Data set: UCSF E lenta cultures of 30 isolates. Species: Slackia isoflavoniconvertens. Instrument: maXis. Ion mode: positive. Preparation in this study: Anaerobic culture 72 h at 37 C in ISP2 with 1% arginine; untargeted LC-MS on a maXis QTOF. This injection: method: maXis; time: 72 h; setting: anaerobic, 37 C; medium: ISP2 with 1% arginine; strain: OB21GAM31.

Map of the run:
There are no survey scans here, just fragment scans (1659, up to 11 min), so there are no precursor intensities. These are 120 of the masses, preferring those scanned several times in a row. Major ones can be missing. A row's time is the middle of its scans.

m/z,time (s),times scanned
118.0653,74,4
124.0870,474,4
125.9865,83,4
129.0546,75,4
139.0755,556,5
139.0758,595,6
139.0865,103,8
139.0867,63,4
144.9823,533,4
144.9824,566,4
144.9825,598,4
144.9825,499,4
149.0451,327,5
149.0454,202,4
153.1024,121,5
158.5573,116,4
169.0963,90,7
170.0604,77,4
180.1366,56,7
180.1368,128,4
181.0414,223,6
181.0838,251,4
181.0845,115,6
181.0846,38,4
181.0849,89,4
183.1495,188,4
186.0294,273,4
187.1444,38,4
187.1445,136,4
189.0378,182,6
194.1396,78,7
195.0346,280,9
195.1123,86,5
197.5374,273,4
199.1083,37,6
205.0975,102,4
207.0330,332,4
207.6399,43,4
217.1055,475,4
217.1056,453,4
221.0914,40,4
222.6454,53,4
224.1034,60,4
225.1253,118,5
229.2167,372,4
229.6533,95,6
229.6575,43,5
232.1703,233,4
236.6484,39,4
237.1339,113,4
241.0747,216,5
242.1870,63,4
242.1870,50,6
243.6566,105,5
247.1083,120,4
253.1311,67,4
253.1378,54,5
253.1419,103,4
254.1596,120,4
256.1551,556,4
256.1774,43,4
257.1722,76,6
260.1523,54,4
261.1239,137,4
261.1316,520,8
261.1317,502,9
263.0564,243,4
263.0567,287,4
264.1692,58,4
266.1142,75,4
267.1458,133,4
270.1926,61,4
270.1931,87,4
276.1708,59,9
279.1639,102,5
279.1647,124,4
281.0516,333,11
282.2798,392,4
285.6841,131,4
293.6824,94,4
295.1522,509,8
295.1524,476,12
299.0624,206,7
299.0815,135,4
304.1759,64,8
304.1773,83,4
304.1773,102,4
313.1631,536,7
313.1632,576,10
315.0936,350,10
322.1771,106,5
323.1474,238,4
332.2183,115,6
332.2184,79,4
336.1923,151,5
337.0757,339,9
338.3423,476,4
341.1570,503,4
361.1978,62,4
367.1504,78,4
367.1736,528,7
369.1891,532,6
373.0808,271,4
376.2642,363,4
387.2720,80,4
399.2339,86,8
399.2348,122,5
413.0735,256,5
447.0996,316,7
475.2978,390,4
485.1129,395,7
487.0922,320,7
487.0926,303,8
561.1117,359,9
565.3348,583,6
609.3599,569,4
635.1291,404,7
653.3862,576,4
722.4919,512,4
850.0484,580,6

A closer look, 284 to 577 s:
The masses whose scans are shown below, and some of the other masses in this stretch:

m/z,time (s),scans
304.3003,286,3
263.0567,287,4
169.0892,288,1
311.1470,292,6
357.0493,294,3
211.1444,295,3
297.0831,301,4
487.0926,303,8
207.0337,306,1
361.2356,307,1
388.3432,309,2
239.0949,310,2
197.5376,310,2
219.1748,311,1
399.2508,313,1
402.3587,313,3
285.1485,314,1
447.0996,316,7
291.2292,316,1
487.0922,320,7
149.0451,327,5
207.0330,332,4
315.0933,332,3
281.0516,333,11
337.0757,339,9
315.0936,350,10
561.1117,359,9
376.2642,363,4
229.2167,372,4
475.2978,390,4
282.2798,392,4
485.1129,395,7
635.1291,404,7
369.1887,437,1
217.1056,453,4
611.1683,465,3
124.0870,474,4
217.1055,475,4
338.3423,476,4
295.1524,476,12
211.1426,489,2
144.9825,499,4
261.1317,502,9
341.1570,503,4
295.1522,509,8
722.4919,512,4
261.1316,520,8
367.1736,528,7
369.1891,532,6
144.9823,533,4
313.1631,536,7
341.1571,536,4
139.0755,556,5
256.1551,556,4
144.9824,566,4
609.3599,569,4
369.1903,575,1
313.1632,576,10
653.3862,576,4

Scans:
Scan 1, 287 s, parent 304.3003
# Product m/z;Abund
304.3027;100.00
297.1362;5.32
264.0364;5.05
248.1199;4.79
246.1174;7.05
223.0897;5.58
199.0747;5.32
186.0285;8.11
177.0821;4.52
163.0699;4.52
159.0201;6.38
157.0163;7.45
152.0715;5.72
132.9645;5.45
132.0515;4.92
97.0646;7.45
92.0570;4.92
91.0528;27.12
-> The ion is C21H38N+. This scan alone may not settle the call.

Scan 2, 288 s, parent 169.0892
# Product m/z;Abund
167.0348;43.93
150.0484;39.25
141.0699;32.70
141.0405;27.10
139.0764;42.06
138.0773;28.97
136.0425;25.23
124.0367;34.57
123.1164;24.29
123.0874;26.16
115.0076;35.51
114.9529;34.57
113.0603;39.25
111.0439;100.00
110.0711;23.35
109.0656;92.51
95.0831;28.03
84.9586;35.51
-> Low-mass fragments fit 141.0699 C11H9+.

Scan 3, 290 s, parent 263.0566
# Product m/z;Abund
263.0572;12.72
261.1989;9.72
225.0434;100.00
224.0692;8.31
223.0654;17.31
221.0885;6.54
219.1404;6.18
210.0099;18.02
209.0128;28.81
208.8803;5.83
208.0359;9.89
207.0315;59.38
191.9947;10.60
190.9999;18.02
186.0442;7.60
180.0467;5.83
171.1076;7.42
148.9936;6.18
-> Likely siloxane background ion. This scan alone may not settle the call. (p = 0.93)

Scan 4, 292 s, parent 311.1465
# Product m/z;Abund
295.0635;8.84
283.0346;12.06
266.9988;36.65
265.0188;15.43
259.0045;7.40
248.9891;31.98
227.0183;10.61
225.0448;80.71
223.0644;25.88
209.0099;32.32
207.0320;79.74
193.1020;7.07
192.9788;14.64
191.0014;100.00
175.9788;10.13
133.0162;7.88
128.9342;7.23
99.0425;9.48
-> Likely siloxane background ion. This scan alone may not settle the call. (p = 0.93)

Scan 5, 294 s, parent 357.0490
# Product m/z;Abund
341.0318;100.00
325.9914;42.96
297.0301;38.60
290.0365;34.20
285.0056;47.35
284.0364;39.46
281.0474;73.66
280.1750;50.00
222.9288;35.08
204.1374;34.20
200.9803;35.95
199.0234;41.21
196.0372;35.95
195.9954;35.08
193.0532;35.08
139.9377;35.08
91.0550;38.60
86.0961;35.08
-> Low-mass fragments fit 91.0550 C7H7+, 86.0961 C5H12N+. Often a marker: 91.0550 (benzyl or tropylium), 86.0961 (leucine or isoleucine immonium); isomers are possible.

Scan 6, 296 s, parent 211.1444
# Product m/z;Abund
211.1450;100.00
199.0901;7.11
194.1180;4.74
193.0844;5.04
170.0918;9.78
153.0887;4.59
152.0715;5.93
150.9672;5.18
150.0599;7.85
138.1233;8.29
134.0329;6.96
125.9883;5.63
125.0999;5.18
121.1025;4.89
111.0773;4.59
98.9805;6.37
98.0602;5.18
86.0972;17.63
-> The ion is C11H19N2O2+.

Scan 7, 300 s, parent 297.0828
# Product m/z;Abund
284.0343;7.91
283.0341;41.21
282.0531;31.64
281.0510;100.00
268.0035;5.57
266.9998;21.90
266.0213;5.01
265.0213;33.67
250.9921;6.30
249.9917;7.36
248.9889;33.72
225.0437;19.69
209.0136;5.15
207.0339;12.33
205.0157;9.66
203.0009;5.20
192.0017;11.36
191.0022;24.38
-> Likely siloxane background ion. (p = 0.95)

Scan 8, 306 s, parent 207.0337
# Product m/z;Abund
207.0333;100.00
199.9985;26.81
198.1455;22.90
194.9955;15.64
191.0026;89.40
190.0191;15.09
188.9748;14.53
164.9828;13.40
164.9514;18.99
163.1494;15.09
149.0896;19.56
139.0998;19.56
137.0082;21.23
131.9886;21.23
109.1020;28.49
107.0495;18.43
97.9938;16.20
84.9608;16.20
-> Unknown.

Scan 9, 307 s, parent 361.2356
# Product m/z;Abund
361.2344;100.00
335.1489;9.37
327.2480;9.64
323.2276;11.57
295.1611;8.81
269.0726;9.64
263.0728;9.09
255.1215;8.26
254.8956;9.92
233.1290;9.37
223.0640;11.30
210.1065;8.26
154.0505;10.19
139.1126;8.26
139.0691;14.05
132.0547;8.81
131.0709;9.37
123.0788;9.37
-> Best ion formula, uncertain: C20H34NaO4+.

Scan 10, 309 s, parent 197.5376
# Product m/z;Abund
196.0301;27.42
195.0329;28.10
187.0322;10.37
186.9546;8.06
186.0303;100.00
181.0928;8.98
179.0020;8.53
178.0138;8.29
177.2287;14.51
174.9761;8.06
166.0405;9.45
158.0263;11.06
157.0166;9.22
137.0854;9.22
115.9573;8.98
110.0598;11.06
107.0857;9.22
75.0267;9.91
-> Not annotated.

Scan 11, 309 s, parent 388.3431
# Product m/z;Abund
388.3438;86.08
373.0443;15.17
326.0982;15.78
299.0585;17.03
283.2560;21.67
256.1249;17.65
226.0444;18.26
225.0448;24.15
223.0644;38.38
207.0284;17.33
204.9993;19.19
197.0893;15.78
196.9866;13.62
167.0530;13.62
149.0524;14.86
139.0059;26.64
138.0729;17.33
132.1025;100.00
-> Best ion formula, uncertain: C22H46NO4+. Some main peaks are unassigned, so the spectrum may be mixed.

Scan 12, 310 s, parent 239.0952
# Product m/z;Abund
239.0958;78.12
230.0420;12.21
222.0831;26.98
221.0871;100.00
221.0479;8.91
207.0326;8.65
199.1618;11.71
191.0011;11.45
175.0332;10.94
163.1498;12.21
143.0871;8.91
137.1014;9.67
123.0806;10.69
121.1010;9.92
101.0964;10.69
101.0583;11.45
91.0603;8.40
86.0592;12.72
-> Likely siloxane background ion. This scan alone may not settle the call. (p = 0.93)

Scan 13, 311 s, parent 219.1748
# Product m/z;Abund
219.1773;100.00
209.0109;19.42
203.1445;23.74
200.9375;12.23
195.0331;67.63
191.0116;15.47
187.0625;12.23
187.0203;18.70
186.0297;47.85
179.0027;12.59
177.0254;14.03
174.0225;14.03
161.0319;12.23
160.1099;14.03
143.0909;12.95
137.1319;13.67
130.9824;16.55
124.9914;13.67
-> Low-mass fragments fit 137.1319 C10H17+.

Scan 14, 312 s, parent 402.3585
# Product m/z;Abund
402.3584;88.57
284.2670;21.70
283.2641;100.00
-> Best ion formula, uncertain: C23H48NO4+. This scan alone may not settle the call. (p = 0.82).
Assigned peaks: 402.3584 precursor; 283.2641 C18H35O2+

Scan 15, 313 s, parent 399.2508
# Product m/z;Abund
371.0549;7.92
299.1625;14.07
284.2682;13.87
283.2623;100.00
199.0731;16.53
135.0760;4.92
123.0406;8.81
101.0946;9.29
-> The ion is C18H40O7P+. This scan alone may not settle the call. Some main peaks are unassigned, so the spectrum may be mixed.

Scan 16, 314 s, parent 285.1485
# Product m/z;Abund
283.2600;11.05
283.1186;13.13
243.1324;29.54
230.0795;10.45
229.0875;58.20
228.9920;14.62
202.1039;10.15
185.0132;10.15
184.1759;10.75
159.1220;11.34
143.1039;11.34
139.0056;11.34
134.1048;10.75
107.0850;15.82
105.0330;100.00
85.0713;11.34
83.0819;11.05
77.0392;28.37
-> Best ion formula, uncertain: C18H21O3+. (p = 0.87).
Assigned peaks: 229.0875 C14H13O3+ loss of C4H8; 107.0850 C8H11+; 105.0330 C7H5O+; 77.0392 C6H5+

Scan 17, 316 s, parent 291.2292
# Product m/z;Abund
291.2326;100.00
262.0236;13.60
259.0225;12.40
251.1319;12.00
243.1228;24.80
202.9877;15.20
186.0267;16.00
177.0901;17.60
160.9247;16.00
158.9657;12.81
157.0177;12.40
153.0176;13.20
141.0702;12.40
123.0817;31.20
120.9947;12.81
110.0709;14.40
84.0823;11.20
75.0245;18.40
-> Low-mass fragments fit 110.0709 C5H8N3+. Often a marker: 110.0709 (histidine immonium); isomers are possible.

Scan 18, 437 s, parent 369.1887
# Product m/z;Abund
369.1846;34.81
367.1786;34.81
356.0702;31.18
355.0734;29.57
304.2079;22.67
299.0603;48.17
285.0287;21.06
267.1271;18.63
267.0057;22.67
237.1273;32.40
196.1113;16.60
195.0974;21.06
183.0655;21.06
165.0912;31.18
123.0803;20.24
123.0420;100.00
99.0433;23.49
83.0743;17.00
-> Unassigned.

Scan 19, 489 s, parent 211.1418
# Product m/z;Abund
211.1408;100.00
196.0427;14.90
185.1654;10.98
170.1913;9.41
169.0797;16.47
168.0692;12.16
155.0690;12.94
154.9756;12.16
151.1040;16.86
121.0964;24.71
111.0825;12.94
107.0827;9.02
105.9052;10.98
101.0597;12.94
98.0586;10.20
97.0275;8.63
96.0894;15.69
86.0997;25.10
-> Low-mass fragments fit 121.0964 C4H13N2O2+.

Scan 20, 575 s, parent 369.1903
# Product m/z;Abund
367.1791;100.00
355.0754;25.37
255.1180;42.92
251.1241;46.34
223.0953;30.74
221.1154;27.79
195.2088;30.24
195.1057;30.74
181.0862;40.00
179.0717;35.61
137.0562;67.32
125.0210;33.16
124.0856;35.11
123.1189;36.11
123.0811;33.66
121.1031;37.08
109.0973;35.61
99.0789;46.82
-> Low-mass fragments fit 123.0811 C8H11O+.

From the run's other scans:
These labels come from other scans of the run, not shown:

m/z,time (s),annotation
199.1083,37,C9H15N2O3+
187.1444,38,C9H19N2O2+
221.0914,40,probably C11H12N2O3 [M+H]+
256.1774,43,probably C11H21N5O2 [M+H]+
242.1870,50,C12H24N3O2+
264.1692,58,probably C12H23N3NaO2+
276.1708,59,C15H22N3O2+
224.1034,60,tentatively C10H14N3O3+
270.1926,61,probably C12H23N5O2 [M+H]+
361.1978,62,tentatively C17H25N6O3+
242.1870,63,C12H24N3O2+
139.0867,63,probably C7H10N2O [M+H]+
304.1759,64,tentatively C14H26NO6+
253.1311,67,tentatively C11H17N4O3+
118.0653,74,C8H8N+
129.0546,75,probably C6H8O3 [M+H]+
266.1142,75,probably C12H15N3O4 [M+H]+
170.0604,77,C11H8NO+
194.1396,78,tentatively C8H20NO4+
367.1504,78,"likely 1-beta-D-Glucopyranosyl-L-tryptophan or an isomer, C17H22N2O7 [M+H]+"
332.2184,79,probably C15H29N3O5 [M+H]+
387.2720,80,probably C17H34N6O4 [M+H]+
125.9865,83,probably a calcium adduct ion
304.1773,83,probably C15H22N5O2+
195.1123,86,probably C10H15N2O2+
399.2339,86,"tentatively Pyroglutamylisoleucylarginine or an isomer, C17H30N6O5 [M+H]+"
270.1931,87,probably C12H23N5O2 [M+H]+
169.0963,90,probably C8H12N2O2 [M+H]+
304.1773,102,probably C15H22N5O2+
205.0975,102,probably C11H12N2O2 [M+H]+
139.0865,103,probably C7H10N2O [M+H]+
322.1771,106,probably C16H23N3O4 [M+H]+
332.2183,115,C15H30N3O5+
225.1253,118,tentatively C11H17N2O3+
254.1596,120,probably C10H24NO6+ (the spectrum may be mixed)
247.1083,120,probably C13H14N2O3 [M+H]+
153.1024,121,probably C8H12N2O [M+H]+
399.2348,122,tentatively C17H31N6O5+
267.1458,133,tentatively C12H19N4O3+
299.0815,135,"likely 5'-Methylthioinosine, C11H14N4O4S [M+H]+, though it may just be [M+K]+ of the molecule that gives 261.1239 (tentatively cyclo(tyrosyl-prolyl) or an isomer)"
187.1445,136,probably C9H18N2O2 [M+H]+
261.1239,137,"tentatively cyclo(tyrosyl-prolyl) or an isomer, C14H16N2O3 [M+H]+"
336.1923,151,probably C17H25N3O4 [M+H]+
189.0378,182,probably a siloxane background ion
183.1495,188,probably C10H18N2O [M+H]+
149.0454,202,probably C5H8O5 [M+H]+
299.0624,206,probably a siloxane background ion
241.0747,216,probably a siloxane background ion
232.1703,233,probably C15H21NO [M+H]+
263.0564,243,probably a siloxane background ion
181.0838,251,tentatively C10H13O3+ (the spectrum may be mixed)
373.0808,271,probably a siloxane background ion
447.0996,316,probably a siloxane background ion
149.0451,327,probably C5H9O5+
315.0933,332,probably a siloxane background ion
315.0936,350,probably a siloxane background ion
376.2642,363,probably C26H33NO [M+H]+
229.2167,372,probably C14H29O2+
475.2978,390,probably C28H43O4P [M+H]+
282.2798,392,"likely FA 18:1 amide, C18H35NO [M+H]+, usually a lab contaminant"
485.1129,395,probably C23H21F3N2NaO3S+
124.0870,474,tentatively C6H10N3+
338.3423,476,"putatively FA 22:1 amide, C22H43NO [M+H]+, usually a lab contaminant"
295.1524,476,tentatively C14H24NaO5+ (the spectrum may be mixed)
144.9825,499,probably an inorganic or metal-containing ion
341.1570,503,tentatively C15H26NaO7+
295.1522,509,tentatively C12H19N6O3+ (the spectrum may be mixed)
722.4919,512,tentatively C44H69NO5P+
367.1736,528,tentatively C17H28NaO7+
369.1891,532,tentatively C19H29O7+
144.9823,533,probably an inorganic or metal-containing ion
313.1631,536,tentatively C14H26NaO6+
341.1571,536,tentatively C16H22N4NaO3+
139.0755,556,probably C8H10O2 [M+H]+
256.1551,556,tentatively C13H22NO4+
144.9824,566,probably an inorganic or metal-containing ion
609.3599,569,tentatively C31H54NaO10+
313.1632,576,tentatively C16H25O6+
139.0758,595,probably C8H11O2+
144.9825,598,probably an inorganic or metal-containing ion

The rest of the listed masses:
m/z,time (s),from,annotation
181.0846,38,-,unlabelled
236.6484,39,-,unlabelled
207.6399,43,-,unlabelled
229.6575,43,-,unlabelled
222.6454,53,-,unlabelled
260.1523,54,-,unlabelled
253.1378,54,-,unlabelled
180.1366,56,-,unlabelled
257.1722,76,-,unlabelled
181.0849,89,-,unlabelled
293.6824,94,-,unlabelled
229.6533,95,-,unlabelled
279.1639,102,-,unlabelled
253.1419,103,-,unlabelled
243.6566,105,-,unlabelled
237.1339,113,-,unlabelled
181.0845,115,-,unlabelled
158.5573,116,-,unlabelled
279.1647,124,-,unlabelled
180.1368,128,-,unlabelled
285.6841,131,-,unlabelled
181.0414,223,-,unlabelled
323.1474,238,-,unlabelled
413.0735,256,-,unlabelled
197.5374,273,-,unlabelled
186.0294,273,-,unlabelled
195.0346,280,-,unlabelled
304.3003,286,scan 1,probably C21H38N+
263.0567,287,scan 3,probably a siloxane background ion
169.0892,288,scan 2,unlabelled
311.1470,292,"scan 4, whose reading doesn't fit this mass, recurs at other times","unlabelled (perhaps background, or a peak's tail)"
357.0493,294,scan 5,unlabelled
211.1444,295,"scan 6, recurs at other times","probably C11H19N2O2+ (perhaps background, or a peak's tail)"
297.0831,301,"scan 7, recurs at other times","probably a siloxane background ion (perhaps background, or a peak's tail)"
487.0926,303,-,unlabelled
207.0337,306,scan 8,unlabelled
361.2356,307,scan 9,tentatively C20H34NaO4+
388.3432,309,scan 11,tentatively C22H46NO4+ (the spectrum may be mixed)
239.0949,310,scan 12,probably a siloxane background ion
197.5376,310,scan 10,unlabelled
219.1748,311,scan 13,unlabelled
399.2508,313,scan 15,probably C18H40O7P+ (the spectrum may be mixed)
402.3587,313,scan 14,tentatively C23H48NO4+
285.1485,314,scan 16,tentatively C18H21O3+
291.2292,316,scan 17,unlabelled
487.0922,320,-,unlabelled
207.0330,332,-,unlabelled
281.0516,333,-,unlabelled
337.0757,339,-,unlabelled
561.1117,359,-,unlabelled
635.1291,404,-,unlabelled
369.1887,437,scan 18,unlabelled
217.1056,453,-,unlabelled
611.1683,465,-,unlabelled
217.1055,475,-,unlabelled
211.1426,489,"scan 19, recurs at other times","unlabelled (perhaps background, or a peak's tail)"
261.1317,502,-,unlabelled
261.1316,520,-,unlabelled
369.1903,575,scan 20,unlabelled
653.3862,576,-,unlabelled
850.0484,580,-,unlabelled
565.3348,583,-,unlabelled